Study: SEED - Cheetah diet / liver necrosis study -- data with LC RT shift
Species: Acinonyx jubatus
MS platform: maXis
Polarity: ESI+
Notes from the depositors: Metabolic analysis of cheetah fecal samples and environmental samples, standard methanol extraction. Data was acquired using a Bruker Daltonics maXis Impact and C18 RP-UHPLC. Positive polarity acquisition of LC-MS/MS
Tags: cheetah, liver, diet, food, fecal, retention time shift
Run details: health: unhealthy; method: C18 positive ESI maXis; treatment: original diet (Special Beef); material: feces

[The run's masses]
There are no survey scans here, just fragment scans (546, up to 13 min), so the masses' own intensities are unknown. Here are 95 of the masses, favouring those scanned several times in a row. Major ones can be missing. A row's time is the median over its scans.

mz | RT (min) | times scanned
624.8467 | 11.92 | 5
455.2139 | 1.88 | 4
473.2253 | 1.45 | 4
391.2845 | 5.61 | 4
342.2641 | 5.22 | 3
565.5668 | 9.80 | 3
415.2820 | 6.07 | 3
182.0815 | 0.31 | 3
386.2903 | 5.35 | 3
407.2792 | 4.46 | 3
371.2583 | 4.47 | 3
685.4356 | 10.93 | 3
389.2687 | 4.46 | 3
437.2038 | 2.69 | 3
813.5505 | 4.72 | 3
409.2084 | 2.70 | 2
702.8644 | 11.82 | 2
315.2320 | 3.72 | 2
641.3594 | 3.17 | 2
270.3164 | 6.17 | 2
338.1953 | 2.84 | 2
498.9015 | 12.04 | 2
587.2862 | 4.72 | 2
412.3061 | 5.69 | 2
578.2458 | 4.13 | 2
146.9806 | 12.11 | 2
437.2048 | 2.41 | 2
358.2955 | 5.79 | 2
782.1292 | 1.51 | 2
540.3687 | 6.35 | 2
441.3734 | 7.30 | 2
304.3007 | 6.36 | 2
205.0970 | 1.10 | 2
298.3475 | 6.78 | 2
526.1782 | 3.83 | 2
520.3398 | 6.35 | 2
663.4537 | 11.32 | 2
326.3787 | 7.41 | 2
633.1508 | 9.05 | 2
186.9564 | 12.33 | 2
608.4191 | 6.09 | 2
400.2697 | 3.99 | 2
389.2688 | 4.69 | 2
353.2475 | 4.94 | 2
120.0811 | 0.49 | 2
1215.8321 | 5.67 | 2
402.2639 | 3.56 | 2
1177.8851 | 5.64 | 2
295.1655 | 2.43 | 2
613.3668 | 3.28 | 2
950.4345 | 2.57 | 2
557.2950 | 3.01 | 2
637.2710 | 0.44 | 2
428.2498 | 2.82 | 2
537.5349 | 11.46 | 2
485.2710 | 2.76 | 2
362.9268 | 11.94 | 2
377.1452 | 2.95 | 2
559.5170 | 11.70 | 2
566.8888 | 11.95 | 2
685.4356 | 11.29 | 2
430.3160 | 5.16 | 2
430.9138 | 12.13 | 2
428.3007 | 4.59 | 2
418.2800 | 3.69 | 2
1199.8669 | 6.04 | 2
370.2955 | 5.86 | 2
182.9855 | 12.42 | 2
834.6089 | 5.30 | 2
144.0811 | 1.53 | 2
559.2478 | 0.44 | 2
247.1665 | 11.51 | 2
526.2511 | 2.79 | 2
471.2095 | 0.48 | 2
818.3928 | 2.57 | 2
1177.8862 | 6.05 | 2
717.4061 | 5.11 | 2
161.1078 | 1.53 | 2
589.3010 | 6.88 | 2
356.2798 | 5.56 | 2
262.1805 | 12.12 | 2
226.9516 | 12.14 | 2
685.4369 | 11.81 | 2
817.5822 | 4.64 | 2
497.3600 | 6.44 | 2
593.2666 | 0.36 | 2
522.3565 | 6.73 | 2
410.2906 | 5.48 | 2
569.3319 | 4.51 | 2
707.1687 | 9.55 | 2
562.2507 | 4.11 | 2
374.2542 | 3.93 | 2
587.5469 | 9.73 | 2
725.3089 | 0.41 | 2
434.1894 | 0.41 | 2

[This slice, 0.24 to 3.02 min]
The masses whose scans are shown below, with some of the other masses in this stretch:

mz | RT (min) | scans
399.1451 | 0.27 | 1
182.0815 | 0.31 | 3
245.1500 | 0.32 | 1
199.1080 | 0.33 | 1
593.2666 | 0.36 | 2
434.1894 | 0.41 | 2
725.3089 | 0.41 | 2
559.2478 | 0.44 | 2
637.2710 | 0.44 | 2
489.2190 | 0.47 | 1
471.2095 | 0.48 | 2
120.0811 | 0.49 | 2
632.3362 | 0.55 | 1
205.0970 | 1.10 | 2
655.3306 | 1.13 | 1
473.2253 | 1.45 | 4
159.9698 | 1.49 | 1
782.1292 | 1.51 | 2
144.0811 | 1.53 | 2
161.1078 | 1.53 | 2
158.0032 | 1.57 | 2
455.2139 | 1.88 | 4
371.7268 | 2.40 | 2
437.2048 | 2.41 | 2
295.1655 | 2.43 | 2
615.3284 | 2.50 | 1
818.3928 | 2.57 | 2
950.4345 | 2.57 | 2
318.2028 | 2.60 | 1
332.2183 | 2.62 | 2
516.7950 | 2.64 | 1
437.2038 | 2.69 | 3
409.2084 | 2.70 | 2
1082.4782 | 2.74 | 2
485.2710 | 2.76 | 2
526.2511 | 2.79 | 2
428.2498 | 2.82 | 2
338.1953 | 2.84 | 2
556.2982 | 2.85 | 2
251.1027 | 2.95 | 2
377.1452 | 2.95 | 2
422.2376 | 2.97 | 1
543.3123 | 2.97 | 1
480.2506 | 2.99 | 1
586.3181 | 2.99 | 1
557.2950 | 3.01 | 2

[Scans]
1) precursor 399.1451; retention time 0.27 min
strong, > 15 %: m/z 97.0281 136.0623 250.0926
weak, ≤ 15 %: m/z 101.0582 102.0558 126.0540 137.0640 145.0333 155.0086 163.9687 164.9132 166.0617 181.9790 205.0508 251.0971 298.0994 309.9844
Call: Composition C15H23N6O5S+; not identified further. (p = 1.00). Likely class: 5'-deoxyribonucleosides.
Peak formulas, by exact mass:
  166.0617 C7H8N3O2+
  155.0086 C5H3N2O4+
  136.0623 C5H6N5+
  102.0558 C4H8NO2+
  97.0281 C5H5O2+

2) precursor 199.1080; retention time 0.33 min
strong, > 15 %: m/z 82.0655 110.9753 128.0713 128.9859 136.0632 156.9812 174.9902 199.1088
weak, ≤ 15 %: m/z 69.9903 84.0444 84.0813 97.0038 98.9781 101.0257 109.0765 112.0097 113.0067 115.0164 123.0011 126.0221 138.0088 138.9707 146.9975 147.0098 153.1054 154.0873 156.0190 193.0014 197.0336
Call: Composition C9H15N2O3+; not identified further. This ion alone may not settle the call.

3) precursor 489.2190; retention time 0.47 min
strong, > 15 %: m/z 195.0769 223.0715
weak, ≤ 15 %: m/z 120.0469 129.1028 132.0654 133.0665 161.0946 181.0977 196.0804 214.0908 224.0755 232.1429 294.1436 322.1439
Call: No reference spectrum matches. Ranked ion formulas (unconfirmed): C20H33N4O10+ 0.14. Low-mass fragments fit 132.0654 C5H10NO3+, 129.1028 C6H13N2O+.

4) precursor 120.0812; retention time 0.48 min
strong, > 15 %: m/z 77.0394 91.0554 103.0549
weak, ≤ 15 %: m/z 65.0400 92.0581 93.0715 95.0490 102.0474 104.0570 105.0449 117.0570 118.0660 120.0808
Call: Composition C8H10N+; not identified further. (p = 1.00).
Peak formulas, by exact mass:
  120.0808 C8H10N+ precursor
  103.0549 C8H7+ (NH3 lost)
  102.0474 C8H6+•
  77.0394 C6H5+ (C2H5N lost)

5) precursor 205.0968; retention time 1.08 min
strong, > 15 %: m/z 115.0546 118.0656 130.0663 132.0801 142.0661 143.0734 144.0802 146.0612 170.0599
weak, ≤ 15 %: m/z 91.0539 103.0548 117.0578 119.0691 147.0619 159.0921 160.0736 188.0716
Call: Putatively Tryptophan (C11H12N2O2, [M+H]+): NC(Cc1c[nH]c2ccccc12)C(=O)O. (Indoles and derivatives).
Peak formulas, by exact mass:
  188.0716 C11H10NO2+ (NH3 lost)
  170.0599 C11H8NO+ (H2O + NH3 lost)
  159.0921 C10H11N2+ tryptophan immonium
  146.0612 C9H8NO+ (C2H5NO lost)
  144.0802 C10H10N+ (CH3NO2 lost)
  143.0734 C10H9N+•
  142.0661 C10H8N+ (CH5NO2 lost)
  132.0801 C9H10N+ (C2H3NO2 lost)
  130.0663 C9H8N+ indolylmethyl (quinolinium)
  118.0656 C8H8N+ (C3H5NO2 lost)
  117.0578 C8H7N+•
  115.0546 C9H7+ (C2H6N2O2 lost)
  91.0539 C7H7+

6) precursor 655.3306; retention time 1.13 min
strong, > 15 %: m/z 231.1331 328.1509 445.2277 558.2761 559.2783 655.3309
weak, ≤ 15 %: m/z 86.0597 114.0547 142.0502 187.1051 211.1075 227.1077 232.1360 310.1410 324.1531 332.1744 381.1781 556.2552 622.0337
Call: C29H47N6O11+; most likely C29H46N6O11 as [M+H]+. No structure assigned. (p = 0.93). Likely class: Carboxylic acids and derivatives.
Peak formulas, by exact mass:
  655.3309 C29H47N6O11+ precursor
  381.1781 C17H25N4O6+
  328.1509 C14H22N3O6+
  310.1410 C14H20N3O5+
  227.1077 C15H15O2+
  211.1075 C10H15N2O3+
  142.0502 C6H8NO3+
  114.0547 C5H8NO2+
  86.0597 C4H8NO+
Possible structures for C29H46N6O11 [M+H]+ (probability):
  CC(C)C(NC(=O)C1CC(O)CN1C(=O)C(NC(=O)C1CC(O)CN1C(=O)C1CC(O)CN1C(=O)C1CCCN1)C(C)O)C(=O)O (in silico): 16%
  none of these: 84%

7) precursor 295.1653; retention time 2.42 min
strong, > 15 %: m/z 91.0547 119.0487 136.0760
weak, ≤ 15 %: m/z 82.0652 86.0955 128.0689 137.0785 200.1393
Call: H-Tyr-Leu-OH, C15H22N2O4, [M+H]+, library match (level 2). SMILES CC(C)CC(NC(=O)C(N)Cc1ccc(O)cc1)C(=O)O Ambiguous: H-Tyr-Ile-OH (CCC(C)C(NC(=O)C(N)Cc1ccc(O)cc1)C(=O)O) fits too. Compound class: Organic acids and derivatives > Carboxylic acids and derivatives.
Peak formulas, by exact mass:
  136.0760 C8H10NO+
  119.0487 C8H7O+
  91.0547 C7H7+

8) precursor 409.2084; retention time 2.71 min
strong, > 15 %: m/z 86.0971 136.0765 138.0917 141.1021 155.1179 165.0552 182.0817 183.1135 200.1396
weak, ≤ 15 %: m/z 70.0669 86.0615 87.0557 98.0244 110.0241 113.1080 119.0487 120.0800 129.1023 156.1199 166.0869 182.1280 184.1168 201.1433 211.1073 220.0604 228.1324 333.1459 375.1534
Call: [M+H]+ of C19H28N4O6; a weak lead is Asn-Leu-Tyr, CC(C)CC(NC(=O)C(N)CC(N)=O)C(=O)NC(Cc1ccc(O)cc1)C(=O)O or something close to it. (p = 0.52). Likely class: Polypeptides.
Peak formulas, by exact mass:
  333.1459 C17H21N2O5+ (C2H8N2O lost)
  220.0604 C11H10NO4+
  200.1396 C9H18N3O2+
  183.1135 C9H15N2O2+
  182.0817 C9H12NO3+
  166.0869 C9H12NO2+
  165.0552 C9H9O3+
  155.1179 C8H15N2O+
  141.1021 C7H13N2O+
  138.0917 C8H12NO+
  136.0765 C8H10NO+
  129.1023 C6H13N2O+
  119.0487 C8H7O+
  113.1080 C6H13N2+
  98.0244 C4H4NO2+
  87.0557 C3H7N2O+
  86.0971 C5H12N+
Possible structures for C19H28N4O6 [M+H]+ (probability):
  Asn-Leu-Tyr, CC(C)CC(NC(=O)C(N)CC(N)=O)C(=O)NC(Cc1ccc(O)cc1)C(=O)O: 42%
  Asn-Ile-Tyr, CCC(C)C(NC(=O)C(N)CC(N)=O)C(=O)NC(Cc1ccc(O)cc1)C(=O)O: 10%
  none of these: 48%

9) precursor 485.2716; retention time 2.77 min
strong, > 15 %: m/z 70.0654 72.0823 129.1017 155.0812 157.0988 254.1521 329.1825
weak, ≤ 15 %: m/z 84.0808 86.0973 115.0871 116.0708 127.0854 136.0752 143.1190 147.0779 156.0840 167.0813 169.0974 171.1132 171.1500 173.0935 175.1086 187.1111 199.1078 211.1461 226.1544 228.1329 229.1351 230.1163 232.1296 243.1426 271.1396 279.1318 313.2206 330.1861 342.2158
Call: C21H37N6O7+; most likely C21H36N6O7 as [M+H]+. No structure assigned. (p = 0.78).
Peak formulas, by exact mass:
  329.1825 C14H25N4O5+
  313.2206 C10H29N6O5+
  254.1521 C14H22O4+•
  232.1296 C9H18N3O4+
  228.1329 C8H16N6O2+•
  226.1544 C9H18N6O+•
  199.1078 C9H15N2O3+
  175.1086 C7H15N2O3+
  171.1500 C9H19N2O+
  171.1132 C8H15N2O2+
  169.0974 C8H13N2O2+
  167.0813 C8H11N2O2+
  155.0812 C7H11N2O2+
  143.1190 C7H15N2O+
  136.0752 C8H10NO+
  129.1017 C6H13N2O+
  116.0708 C5H10NO2+
  115.0871 C5H11N2O+
  86.0973 C5H12N+
  84.0808 C5H10N+
  70.0654 C4H8N+

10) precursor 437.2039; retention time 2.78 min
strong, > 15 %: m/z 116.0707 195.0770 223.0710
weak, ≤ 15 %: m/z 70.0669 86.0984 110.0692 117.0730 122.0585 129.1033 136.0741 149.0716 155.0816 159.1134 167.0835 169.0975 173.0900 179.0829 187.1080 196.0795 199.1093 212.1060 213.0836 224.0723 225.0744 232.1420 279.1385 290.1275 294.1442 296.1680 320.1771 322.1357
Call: Best ion formula, uncertain: C20H29N4O7+. (p = 0.58).
Peak formulas, by exact mass:
  223.0710 C10H11N2O4+
  195.0770 C9H11N2O3+
  129.1033 C6H13N2O+
  116.0707 C5H10NO2+

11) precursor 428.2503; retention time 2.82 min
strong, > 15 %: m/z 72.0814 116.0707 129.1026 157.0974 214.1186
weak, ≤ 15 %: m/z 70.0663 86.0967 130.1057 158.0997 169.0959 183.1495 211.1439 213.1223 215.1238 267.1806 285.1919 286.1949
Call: [M+H]+ of C19H33N5O6; a weak lead is CC(C)C(NC(=O)CN)C(=O)NCC(=O)NC(C(=O)N1CCCC1C(=O)O)C(C)C or something close to it. (p = 0.60). Likely class: Polypeptides.
Peak formulas, by exact mass:
  285.1919 C13H25N4O3+
  267.1806 C12H27O6+
  214.1186 C9H16N3O3+
  211.1439 C11H19N2O2+
  183.1495 C10H19N2O+
  157.0974 C7H13N2O2+
  129.1026 C6H13N2O+
  116.0707 C5H10NO2+
  72.0814 C4H10N+
  70.0663 C4H8N+

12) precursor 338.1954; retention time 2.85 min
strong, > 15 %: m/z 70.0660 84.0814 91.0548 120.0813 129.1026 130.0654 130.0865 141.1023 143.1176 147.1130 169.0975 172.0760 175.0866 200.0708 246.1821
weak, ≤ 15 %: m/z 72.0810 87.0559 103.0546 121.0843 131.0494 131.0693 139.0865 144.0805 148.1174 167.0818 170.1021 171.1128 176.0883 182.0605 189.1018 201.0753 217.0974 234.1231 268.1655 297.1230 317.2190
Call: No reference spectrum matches. No confident formula. Low-mass fragments fit 171.1128 C8H15N2O2+, 147.1130 C6H15N2O2+, 144.0805 C10H10N+, 141.1023 C7H13N2O+, 139.0865 C7H11N2O+, 130.0865 C6H12NO2+, 130.0654 C9H8N+, 129.1026 C6H13N2O+, 120.0813 C8H10N+, 103.0546 C8H7+, 91.0548 C7H7+, 87.0559 C3H7N2O+, 84.0814 C5H10N+, 72.0810 C4H10N+. Often a marker: 130.0654 (indole methylene), 120.0813 (phenylalanine immonium), 91.0548 (benzyl or tropylium); isomers are possible.

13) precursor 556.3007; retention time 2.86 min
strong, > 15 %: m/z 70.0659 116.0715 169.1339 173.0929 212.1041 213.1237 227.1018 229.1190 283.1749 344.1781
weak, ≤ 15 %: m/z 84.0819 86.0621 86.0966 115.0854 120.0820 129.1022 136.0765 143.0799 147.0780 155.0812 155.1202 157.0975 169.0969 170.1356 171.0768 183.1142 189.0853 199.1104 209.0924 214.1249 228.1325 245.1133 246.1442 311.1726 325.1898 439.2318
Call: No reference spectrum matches. No confident formula. Low-mass fragments fit 173.0929 C7H13N2O3+, 171.0768 C7H11N2O3+, 169.1339 C9H17N2O+, 157.0975 C7H13N2O2+, 136.0765 C8H10NO+, 129.1022 C6H13N2O+, 86.0966 C5H12N+.

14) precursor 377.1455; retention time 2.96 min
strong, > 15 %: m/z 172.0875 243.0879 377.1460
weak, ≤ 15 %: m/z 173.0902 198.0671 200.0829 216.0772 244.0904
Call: [M+H]+ of C17H20N4O6. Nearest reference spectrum Riboflavin, Cc1cc2nc3c(=O)[nH]c(=O)nc-3n(CC(O)C(O)C(O)CO)c2cc1C; the fit is partial, so an isomer is as likely. Belongs to Pteridines and derivatives.
Peak formulas, by exact mass:
  377.1460 C17H21N4O6+ precursor
  243.0879 C12H11N4O2+
  200.0829 C11H10N3O+
  198.0671 C11H8N3O+
  172.0875 C10H10N3+

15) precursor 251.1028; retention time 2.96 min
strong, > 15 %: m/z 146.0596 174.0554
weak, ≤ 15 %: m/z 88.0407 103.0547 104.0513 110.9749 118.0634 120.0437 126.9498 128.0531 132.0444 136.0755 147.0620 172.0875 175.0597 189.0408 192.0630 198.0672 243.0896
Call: C12H15N2O4+; most likely C12H14N2O4 as [M+H]+. No structure assigned. This scan alone may not settle the call. (p = 0.88).
Peak formulas, by exact mass:
  174.0554 C10H8NO2+ (C2H7NO2 lost)
  146.0596 C9H8NO+
  136.0755 C8H10NO+
  120.0437 C7H6NO+
  103.0547 C8H7+
Possible structures for C12H14N2O4 [M+H]+ (probability):
  2-acetamido-4-(2-aminophenyl)-4-oxobutanoic acid, CC(=O)NC(CC(=O)c1ccccc1N)C(=O)O: 9%
  4-(2-acetamidophenyl)-2-amino-4-oxobutanoic acid, CC(=O)Nc1ccccc1C(=O)CC(N)C(=O)O: 5%
  none of these: 86%

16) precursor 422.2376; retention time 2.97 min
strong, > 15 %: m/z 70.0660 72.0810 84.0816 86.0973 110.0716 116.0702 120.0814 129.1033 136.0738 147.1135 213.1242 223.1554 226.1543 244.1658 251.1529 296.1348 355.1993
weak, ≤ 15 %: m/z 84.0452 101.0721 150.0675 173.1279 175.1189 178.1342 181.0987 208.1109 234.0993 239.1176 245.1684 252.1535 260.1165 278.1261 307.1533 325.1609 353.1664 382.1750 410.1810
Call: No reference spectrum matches. No confident formula. Low-mass fragments fit 147.1135 C6H15N2O2+, 120.0814 C8H10N+, 110.0716 C5H8N3+, 84.0452 C4H6NO+, 72.0810 C4H10N+. Often a marker: 120.0814 (phenylalanine immonium), 110.0716 (histidine immonium); isomers are possible.

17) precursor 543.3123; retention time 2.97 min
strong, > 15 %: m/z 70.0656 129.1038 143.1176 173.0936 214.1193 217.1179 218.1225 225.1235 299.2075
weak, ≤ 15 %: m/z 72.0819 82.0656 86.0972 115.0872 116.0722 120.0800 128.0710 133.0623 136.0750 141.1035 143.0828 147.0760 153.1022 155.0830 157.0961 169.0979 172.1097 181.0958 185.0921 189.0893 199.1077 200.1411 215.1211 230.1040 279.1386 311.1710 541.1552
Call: C24H43N6O8+; most likely C24H42N6O8 as [M+H]+. No structure assigned. (p = 0.70).
Peak formulas, by exact mass:
  299.2075 C14H27N4O3+
  279.1386 C19H19O2+
  230.1040 C11H12N5O+
  225.1235 C11H17N2O3+
  217.1179 C9H17N2O4+
  214.1193 C9H16N3O3+
  199.1077 C9H15N2O3+
  189.0893 C8H9N6+
  185.0921 C8H13N2O3+
  169.0979 C8H13N2O2+
  153.1022 C8H13N2O+
  147.0760 C5H11N2O3+
  143.1176 C7H15N2O+
  143.0828 C6H11N2O2+
  141.1035 C7H13N2O+
  128.0710 C6H10NO2+
  115.0872 C5H11N2O+
  86.0972 C5H12N+
  82.0656 C5H8N+
  72.0819 C4H10N+
  70.0656 C4H8N+

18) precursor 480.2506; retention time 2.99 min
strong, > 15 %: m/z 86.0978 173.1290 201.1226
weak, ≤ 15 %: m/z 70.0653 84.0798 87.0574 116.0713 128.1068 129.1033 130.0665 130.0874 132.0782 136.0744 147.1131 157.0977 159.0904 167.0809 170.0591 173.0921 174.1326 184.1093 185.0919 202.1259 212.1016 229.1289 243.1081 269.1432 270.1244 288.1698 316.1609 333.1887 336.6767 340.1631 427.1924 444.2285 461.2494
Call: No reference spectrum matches. No confident formula. Low-mass fragments fit 173.1290 C8H17N2O2+, 157.0977 C7H13N2O2+, 147.1131 C6H15N2O2+, 128.1068 C7H14NO+, 116.0713 C5H10NO2+.

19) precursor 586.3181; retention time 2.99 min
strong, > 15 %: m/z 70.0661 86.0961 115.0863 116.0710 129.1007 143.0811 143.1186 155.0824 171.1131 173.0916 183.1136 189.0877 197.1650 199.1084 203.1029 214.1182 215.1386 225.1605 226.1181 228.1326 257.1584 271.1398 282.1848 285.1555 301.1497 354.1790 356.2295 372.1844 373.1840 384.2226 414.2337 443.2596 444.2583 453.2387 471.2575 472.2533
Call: C25H44N7O9+; most likely C25H43N7O9 as [M+H]+. No structure assigned. (p = 0.74).
Peak formulas, by exact mass:
  472.2533 C19H34N7O7+
  471.2575 C20H35N6O7+
  453.2387 C24H31N5O4+•
  444.2583 C18H34N7O6+
  384.2226 C16H34NO9+
  373.1840 C14H25N6O6+
  372.1844 C10H26N7O8+
  301.1497 C11H25O9+
  282.1848 C17H22N4+•
  228.1326 C8H16N6O2+•
  225.1605 C12H21N2O2+
  215.1386 C10H19N2O3+
  214.1182 C9H16N3O3+
  203.1029 C8H15N2O4+
  199.1084 C9H15N2O3+
  197.1650 C11H21N2O+
  189.0877 C7H13N2O4+
  183.1136 C9H15N2O2+
  173.0916 C7H13N2O3+
  171.1131 C8H15N2O2+
  155.0824 C7H11N2O2+
  143.1186 C7H15N2O+
  143.0811 C6H11N2O2+
  116.0710 C5H10NO2+
  115.0863 C5H11N2O+
  86.0961 C5H12N+
  70.0661 C4H8N+

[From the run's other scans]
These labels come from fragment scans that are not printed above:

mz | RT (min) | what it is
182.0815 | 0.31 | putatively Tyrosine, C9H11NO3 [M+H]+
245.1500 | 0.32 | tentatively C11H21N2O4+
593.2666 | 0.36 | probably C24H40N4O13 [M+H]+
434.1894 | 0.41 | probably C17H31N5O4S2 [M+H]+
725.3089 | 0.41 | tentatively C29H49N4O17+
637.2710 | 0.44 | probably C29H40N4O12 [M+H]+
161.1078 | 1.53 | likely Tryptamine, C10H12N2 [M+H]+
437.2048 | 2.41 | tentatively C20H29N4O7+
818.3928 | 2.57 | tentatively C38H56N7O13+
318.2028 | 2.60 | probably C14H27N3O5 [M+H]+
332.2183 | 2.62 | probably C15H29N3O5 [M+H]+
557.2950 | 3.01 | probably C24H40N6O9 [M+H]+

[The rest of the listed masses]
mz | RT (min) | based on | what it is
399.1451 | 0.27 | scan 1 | C15H23N6O5S+
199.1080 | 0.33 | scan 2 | probably C9H15N2O3+
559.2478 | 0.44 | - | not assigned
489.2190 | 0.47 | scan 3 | not assigned
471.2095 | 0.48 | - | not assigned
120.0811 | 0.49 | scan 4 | C8H10N+
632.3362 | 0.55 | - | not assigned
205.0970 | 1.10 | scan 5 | putatively Tryptophan, C11H12N2O2 [M+H]+
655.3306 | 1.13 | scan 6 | probably C29H46N6O11 [M+H]+
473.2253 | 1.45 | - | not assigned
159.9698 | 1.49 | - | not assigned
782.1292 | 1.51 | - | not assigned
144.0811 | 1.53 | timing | probably [M+H-NH3]+ of the molecule that gives 161.1078 (likely Tryptamine)
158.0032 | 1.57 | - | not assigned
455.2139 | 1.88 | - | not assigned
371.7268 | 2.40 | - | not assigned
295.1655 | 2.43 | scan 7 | putatively H-Tyr-Leu-OH or an isomer, C15H22N2O4 [M+H]+
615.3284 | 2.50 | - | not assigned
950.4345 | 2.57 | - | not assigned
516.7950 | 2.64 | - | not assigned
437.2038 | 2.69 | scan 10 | tentatively C20H29N4O7+
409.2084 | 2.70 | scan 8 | tentatively Asn-Leu-Tyr or an isomer, C19H28N4O6 [M+H]+
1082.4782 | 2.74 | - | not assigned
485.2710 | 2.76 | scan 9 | probably C21H36N6O7 [M+H]+
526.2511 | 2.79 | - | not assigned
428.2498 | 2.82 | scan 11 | tentatively CC(C)C(NC(=O)CN)C(=O)NCC(=O)NC(C(=O)N1CCCC1C(=O)O)C(C)C or an isomer, C19H33N5O6 [M+H]+
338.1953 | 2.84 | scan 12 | not assigned
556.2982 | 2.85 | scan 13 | not assigned
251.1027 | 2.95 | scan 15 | probably C12H14N2O4 [M+H]+
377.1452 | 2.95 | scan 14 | tentatively Riboflavin or an isomer, C17H20N4O6 [M+H]+
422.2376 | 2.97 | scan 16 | not assigned
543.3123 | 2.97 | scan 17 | probably C24H42N6O8 [M+H]+
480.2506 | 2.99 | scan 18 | not assigned
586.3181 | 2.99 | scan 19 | probably C25H43N7O9 [M+H]+

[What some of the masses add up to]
- At 1.53 min, 2 masses probably come from one molecule, likely Tryptamine (C10H12N2): 161.1078 [M+H]+ and 144.0811 [M+H-NH3]+.